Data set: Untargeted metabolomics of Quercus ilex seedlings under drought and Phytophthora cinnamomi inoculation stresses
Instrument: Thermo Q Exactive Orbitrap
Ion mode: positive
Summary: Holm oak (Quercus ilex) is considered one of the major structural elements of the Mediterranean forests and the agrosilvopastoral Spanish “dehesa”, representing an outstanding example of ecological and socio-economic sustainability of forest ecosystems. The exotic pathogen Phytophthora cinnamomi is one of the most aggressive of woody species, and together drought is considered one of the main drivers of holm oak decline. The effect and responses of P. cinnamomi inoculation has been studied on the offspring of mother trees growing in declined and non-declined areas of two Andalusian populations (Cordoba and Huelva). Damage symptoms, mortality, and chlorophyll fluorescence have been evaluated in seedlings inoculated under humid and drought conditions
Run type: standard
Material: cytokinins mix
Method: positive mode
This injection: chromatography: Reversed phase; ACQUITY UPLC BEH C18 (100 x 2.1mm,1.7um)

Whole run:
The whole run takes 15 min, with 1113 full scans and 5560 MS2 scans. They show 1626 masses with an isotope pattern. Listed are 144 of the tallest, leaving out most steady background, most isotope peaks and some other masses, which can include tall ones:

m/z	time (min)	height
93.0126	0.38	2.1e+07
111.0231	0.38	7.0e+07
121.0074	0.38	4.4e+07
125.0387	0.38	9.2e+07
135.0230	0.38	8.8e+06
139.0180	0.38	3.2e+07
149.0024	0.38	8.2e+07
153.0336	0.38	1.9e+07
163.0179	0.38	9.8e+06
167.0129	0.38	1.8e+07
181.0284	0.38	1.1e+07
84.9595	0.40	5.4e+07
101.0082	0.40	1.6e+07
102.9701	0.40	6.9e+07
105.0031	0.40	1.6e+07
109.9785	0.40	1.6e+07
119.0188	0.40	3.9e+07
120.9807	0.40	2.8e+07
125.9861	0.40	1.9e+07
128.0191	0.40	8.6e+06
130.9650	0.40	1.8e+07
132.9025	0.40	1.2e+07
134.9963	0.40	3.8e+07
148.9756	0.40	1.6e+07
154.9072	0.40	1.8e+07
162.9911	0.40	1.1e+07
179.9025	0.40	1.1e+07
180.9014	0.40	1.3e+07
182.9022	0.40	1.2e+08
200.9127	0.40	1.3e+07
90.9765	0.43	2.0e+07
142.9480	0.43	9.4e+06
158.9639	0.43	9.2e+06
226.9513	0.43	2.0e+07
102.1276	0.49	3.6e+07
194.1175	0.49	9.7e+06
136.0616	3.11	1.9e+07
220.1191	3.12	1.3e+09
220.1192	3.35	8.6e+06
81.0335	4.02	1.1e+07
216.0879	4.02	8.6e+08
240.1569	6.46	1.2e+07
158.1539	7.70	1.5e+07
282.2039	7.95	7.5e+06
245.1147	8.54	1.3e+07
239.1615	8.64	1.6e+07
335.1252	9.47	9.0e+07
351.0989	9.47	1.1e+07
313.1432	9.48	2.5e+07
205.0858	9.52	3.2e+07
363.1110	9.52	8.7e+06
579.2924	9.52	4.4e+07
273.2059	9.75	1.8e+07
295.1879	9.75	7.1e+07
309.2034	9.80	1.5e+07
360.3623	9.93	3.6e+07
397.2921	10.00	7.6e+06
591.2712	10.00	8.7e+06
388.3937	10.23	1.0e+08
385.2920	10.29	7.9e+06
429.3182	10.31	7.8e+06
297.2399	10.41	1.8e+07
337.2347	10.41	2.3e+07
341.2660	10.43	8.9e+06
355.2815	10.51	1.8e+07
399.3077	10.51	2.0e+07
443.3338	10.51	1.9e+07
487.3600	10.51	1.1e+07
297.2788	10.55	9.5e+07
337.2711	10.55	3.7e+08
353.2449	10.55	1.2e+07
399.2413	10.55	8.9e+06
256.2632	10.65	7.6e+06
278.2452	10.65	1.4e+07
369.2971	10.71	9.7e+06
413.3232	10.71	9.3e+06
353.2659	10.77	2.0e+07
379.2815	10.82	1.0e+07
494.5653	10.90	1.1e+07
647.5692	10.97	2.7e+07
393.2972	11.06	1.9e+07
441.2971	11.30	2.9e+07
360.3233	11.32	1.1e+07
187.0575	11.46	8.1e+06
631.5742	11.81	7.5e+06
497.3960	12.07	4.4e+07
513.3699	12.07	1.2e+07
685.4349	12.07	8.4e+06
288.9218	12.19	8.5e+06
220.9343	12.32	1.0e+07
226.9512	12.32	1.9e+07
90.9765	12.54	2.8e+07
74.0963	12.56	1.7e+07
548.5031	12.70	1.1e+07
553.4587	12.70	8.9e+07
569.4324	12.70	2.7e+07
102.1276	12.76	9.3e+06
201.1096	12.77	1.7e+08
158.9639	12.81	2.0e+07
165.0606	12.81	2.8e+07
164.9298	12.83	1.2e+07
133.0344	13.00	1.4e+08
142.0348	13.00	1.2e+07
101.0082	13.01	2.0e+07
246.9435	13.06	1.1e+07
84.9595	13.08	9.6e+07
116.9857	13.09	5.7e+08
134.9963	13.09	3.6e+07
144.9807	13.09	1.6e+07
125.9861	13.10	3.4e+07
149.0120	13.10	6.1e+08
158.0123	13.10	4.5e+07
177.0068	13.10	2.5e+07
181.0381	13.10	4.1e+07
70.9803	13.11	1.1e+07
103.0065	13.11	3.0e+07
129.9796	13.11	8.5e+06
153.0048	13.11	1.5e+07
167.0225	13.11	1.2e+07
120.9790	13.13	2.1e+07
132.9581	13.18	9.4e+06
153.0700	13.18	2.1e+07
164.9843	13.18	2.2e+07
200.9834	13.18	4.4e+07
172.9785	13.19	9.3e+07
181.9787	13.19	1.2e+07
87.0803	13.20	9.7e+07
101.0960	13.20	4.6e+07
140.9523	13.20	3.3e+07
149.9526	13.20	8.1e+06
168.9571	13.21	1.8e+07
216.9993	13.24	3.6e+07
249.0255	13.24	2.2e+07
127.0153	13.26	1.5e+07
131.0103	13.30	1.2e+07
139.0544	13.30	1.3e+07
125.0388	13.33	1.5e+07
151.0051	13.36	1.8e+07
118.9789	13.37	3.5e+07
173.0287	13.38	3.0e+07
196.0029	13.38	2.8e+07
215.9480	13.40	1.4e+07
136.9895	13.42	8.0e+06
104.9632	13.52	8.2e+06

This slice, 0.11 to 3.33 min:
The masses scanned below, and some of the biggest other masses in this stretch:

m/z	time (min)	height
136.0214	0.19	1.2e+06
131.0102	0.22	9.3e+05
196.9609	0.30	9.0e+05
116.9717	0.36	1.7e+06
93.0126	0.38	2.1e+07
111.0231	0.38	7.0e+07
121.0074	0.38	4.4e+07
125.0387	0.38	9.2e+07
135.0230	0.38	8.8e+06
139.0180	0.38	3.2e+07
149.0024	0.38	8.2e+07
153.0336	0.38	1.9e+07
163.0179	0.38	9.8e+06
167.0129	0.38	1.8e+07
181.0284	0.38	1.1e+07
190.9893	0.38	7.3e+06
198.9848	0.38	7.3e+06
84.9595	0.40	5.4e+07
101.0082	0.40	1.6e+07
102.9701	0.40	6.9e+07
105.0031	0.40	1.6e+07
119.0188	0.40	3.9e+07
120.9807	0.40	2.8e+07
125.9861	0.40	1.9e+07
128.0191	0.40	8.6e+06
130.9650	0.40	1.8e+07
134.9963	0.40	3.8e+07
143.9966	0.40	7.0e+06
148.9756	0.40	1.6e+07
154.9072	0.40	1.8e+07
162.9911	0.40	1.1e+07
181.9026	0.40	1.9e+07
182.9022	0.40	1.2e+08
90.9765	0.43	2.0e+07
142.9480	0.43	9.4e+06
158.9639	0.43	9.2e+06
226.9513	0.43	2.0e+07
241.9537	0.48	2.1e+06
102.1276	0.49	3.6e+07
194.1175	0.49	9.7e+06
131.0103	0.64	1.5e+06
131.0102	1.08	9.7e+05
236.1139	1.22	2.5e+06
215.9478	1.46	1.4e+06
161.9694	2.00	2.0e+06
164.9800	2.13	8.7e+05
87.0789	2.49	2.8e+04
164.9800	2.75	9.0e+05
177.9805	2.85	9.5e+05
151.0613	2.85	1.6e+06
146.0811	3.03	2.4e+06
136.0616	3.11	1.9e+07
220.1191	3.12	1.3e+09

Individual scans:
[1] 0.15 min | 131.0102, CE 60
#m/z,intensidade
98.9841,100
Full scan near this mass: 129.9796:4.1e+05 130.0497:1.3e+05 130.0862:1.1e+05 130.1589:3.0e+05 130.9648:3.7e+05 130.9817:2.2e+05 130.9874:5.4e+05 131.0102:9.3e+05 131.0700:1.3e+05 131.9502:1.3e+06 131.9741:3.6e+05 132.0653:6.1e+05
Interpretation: The ion is C6H4NaO2+. This ion alone may not settle the call.

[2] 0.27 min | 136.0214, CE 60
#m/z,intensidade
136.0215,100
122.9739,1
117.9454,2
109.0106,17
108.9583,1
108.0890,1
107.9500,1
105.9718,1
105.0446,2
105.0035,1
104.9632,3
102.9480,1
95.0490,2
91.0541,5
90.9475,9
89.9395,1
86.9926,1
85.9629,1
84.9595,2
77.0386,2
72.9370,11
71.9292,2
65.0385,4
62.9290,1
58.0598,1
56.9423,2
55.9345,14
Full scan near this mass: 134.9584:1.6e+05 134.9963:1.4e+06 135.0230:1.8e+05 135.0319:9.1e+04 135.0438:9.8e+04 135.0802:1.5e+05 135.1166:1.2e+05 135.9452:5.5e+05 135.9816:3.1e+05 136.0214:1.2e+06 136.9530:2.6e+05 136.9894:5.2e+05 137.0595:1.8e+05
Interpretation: The ion is C7H6NS+.

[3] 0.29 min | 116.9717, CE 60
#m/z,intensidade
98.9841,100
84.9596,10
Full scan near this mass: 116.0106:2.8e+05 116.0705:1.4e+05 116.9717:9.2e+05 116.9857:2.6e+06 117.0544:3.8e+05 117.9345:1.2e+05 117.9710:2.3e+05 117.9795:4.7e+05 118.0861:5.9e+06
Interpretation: Reads as inorganic or metal-containing ion. The spectrum may be mixed.

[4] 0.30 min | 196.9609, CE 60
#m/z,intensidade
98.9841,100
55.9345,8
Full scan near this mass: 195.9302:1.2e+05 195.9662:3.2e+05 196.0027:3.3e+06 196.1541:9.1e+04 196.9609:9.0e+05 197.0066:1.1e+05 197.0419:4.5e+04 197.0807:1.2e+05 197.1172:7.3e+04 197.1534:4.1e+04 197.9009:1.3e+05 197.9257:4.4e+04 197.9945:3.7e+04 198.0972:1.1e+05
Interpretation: Reads as inorganic or metal-containing ion.

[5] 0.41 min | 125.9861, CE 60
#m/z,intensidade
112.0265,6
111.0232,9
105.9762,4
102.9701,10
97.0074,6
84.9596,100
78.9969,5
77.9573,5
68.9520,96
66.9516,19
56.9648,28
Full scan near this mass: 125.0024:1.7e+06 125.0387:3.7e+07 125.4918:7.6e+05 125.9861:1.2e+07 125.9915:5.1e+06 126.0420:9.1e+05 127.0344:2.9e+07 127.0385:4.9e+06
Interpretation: Reads as inorganic or metal-containing ion.

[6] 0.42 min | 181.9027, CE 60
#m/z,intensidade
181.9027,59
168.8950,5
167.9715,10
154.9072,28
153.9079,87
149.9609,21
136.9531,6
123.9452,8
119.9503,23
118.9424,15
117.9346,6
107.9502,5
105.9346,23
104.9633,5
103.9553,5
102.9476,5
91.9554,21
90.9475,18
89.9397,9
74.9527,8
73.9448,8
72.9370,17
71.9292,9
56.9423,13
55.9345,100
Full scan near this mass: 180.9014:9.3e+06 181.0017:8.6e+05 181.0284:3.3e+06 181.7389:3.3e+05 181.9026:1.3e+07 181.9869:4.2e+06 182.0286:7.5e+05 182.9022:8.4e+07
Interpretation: Reads as inorganic or metal-containing ion.

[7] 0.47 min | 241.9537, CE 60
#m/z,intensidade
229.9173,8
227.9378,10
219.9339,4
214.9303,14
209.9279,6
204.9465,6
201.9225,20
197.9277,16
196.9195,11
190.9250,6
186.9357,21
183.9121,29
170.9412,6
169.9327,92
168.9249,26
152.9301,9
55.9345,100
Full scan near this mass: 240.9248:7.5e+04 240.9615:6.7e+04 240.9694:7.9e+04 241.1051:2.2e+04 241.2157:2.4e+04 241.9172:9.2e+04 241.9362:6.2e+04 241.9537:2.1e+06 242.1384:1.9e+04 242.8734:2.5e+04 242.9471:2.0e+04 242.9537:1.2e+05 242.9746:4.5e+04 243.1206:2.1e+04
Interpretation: Reads as inorganic or metal-containing ion.

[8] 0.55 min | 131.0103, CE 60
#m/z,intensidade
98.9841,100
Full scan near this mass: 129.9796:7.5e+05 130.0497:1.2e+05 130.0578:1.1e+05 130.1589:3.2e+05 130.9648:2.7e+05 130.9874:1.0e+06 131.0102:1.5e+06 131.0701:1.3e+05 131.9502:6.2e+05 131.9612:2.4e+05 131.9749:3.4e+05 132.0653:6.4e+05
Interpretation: The ion is C6H4NaO2+. This ion alone may not settle the call.

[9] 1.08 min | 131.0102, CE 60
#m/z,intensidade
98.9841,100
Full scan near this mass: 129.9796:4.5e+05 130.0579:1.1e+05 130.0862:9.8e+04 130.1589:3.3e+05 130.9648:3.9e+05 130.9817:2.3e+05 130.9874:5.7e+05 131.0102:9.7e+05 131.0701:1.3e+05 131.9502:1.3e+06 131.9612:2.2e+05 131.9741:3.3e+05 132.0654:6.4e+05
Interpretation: Reads as inorganic or metal-containing ion. The spectrum may be mixed.

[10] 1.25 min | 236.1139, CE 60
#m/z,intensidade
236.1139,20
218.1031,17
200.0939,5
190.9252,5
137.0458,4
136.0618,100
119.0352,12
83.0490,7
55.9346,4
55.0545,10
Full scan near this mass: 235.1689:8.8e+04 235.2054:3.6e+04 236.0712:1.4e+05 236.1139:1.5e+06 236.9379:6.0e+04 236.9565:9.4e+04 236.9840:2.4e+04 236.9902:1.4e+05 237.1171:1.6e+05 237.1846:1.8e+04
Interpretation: C10H14N5O2+; most likely C10H13N5O2 as [M+H]+. No structure assigned. Likely class: Imidazopyrimidines.
Fragment ions:
  55.0545 = C4H7+ (C6H7N5O2 lost)
  83.0490 = C5H7O+ (C5H7N5O lost)
  119.0352 = C5H3N4+ (C5H11NO2 lost)
  136.0618 = C5H6N5+ (C5H8O2 lost)
  137.0458 = C5H5N4O+ (C5H9NO lost)
  200.0939 = C10H10N5+ (2 H2O lost)
  218.1031 = C10H12N5O+ (H2O lost)
  236.1139 = C10H14N5O2+ precursor

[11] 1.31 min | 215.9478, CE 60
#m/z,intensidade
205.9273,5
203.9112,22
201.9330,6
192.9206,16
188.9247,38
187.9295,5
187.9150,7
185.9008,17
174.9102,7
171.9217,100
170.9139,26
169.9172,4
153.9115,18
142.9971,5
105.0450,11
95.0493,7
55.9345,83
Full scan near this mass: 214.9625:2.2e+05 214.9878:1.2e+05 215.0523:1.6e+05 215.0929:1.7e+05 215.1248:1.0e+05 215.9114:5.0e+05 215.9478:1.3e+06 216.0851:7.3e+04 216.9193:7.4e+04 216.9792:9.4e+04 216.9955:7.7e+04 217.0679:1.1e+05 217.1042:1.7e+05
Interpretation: Reads as inorganic or metal-containing ion.

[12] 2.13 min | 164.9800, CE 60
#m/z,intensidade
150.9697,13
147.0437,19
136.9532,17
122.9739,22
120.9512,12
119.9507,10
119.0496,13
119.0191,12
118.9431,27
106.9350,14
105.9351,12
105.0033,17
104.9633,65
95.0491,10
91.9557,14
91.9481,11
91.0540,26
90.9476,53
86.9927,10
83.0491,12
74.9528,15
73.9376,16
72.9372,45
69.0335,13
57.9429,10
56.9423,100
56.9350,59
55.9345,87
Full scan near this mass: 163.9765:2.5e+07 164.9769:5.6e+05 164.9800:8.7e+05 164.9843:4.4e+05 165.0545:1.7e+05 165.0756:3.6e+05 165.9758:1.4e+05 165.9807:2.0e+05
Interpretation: Reads as inorganic or metal-containing ion. The spectrum may be mixed.

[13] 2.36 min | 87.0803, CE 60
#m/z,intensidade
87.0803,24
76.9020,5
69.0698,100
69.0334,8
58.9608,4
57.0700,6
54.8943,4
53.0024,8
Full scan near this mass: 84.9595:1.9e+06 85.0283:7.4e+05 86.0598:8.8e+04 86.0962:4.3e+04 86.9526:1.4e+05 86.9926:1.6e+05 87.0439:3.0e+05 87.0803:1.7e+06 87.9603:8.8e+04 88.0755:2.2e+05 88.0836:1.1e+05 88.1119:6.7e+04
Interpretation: Ion formula probably C5H11O+. The call may need more than this one scan.
Fragment ions:
  57.0700 = C4H9+ (CH2O lost)
  69.0698 = C5H9+ (H2O lost)
  87.0803 = C5H11O+ precursor
Structure candidates for C5H10O [M+H]+, most likely first:
  Cyclopentanol, OC1CCCC1 18%
  2-Methyltetrahydrofuran, CC1CCCO1 4%
  Isoprenol, C=C(C)CCO 3%
  not listed 75%

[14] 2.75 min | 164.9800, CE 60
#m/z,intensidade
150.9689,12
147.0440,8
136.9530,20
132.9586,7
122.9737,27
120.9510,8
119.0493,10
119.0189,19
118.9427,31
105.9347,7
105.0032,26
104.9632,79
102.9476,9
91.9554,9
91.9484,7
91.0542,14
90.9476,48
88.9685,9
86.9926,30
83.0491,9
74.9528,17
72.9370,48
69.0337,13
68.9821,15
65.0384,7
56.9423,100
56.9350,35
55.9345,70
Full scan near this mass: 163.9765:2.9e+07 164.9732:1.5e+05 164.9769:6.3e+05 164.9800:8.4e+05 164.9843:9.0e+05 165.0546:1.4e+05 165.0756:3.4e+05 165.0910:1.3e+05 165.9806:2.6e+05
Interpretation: Reads as inorganic or metal-containing ion. The spectrum may be mixed.

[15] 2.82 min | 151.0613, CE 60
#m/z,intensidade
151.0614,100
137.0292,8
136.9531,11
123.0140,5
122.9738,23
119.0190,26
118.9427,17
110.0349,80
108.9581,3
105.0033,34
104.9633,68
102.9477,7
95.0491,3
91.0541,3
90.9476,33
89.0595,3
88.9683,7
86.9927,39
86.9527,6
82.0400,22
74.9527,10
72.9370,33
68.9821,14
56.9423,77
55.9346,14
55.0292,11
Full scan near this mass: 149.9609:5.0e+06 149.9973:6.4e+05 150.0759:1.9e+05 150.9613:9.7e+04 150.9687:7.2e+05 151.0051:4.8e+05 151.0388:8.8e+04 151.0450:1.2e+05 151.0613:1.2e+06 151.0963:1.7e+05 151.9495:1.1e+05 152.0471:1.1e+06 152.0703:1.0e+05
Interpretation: Ion formula probably C6H7N4O+. The call may need more than this one scan. Some main peaks are unassigned, so the spectrum may be mixed. The spectrum may be mixed.

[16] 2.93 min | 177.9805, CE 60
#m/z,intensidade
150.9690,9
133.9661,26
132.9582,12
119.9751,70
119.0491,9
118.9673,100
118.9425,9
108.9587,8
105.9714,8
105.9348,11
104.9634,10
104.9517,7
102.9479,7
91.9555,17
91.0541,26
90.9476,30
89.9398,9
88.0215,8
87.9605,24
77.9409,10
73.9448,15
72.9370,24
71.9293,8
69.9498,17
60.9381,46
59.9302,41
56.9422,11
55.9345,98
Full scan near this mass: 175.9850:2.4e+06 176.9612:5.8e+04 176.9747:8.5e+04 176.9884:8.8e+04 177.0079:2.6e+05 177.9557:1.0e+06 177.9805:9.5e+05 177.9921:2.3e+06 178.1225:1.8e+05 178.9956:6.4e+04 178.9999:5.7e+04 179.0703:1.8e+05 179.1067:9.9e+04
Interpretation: Reads as inorganic or metal-containing ion. The spectrum may be mixed.

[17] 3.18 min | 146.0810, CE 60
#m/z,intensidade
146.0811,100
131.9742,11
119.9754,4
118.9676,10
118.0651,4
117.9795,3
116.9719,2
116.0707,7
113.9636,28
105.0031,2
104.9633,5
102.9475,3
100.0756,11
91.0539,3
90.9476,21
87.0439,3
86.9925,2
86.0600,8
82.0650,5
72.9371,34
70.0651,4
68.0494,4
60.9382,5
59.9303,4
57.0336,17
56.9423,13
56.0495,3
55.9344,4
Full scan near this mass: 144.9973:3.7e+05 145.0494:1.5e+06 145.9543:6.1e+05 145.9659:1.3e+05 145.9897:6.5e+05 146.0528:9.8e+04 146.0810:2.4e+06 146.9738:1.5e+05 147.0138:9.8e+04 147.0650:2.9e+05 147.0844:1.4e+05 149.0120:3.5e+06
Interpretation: Ion formula probably C6H12NO3+.

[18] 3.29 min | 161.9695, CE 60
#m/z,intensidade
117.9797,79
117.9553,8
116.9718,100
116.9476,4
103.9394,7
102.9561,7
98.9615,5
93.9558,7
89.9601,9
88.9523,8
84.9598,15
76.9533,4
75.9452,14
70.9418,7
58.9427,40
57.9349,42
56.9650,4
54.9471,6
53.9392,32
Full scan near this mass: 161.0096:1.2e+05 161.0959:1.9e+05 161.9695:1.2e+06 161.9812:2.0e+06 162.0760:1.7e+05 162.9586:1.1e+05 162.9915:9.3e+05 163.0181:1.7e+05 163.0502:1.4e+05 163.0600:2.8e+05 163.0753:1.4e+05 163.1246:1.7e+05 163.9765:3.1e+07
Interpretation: Reads as inorganic or metal-containing ion. The spectrum may be mixed.

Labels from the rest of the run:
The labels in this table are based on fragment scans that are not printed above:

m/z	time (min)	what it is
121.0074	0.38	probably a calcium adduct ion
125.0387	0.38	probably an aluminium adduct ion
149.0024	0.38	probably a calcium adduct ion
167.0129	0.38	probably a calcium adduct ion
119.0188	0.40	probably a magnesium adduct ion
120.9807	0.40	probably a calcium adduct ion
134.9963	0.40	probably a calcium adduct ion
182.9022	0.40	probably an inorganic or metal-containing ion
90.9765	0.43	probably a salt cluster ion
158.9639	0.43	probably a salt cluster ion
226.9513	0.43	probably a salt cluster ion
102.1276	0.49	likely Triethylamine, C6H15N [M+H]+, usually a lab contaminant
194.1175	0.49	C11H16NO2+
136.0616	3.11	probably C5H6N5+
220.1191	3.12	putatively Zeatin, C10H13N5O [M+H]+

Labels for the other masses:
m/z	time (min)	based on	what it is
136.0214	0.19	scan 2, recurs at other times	probably C7H6NS+ (perhaps background, or a peak's tail)
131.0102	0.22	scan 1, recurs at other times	probably C6H4NaO2+ (perhaps background, or a peak's tail)
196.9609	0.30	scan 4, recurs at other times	probably an inorganic or metal-containing ion (perhaps background, or a peak's tail)
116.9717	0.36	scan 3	probably an inorganic or metal-containing ion
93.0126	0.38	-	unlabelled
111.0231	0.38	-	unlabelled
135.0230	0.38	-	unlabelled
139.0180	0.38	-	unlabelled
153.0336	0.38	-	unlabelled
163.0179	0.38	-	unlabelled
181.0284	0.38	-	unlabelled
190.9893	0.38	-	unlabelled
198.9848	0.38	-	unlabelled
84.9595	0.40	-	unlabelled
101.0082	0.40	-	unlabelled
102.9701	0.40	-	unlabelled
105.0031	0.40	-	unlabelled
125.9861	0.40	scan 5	probably an inorganic or metal-containing ion
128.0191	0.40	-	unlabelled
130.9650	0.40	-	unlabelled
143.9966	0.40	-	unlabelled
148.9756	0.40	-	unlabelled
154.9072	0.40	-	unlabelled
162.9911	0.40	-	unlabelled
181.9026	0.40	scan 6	probably an inorganic or metal-containing ion
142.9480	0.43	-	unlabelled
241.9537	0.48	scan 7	probably an inorganic or metal-containing ion
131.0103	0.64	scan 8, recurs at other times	probably C6H4NaO2+ (perhaps background, or a peak's tail)
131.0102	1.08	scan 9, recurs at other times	probably an inorganic or metal-containing ion (perhaps background, or a peak's tail)
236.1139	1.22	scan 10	probably C10H13N5O2 [M+H]+
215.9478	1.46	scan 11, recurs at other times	probably an inorganic or metal-containing ion (perhaps background, or a peak's tail)
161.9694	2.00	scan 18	probably an inorganic or metal-containing ion
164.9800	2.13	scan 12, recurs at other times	probably an inorganic or metal-containing ion (perhaps background, or a peak's tail)
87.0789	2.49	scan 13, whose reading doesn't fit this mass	unlabelled
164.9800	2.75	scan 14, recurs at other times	probably an inorganic or metal-containing ion (perhaps background, or a peak's tail)
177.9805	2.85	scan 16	probably an inorganic or metal-containing ion
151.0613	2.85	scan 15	tentatively C6H7N4O+ (the spectrum may be mixed)
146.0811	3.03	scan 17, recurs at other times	tentatively C6H12NO3+ (perhaps background, or a peak's tail)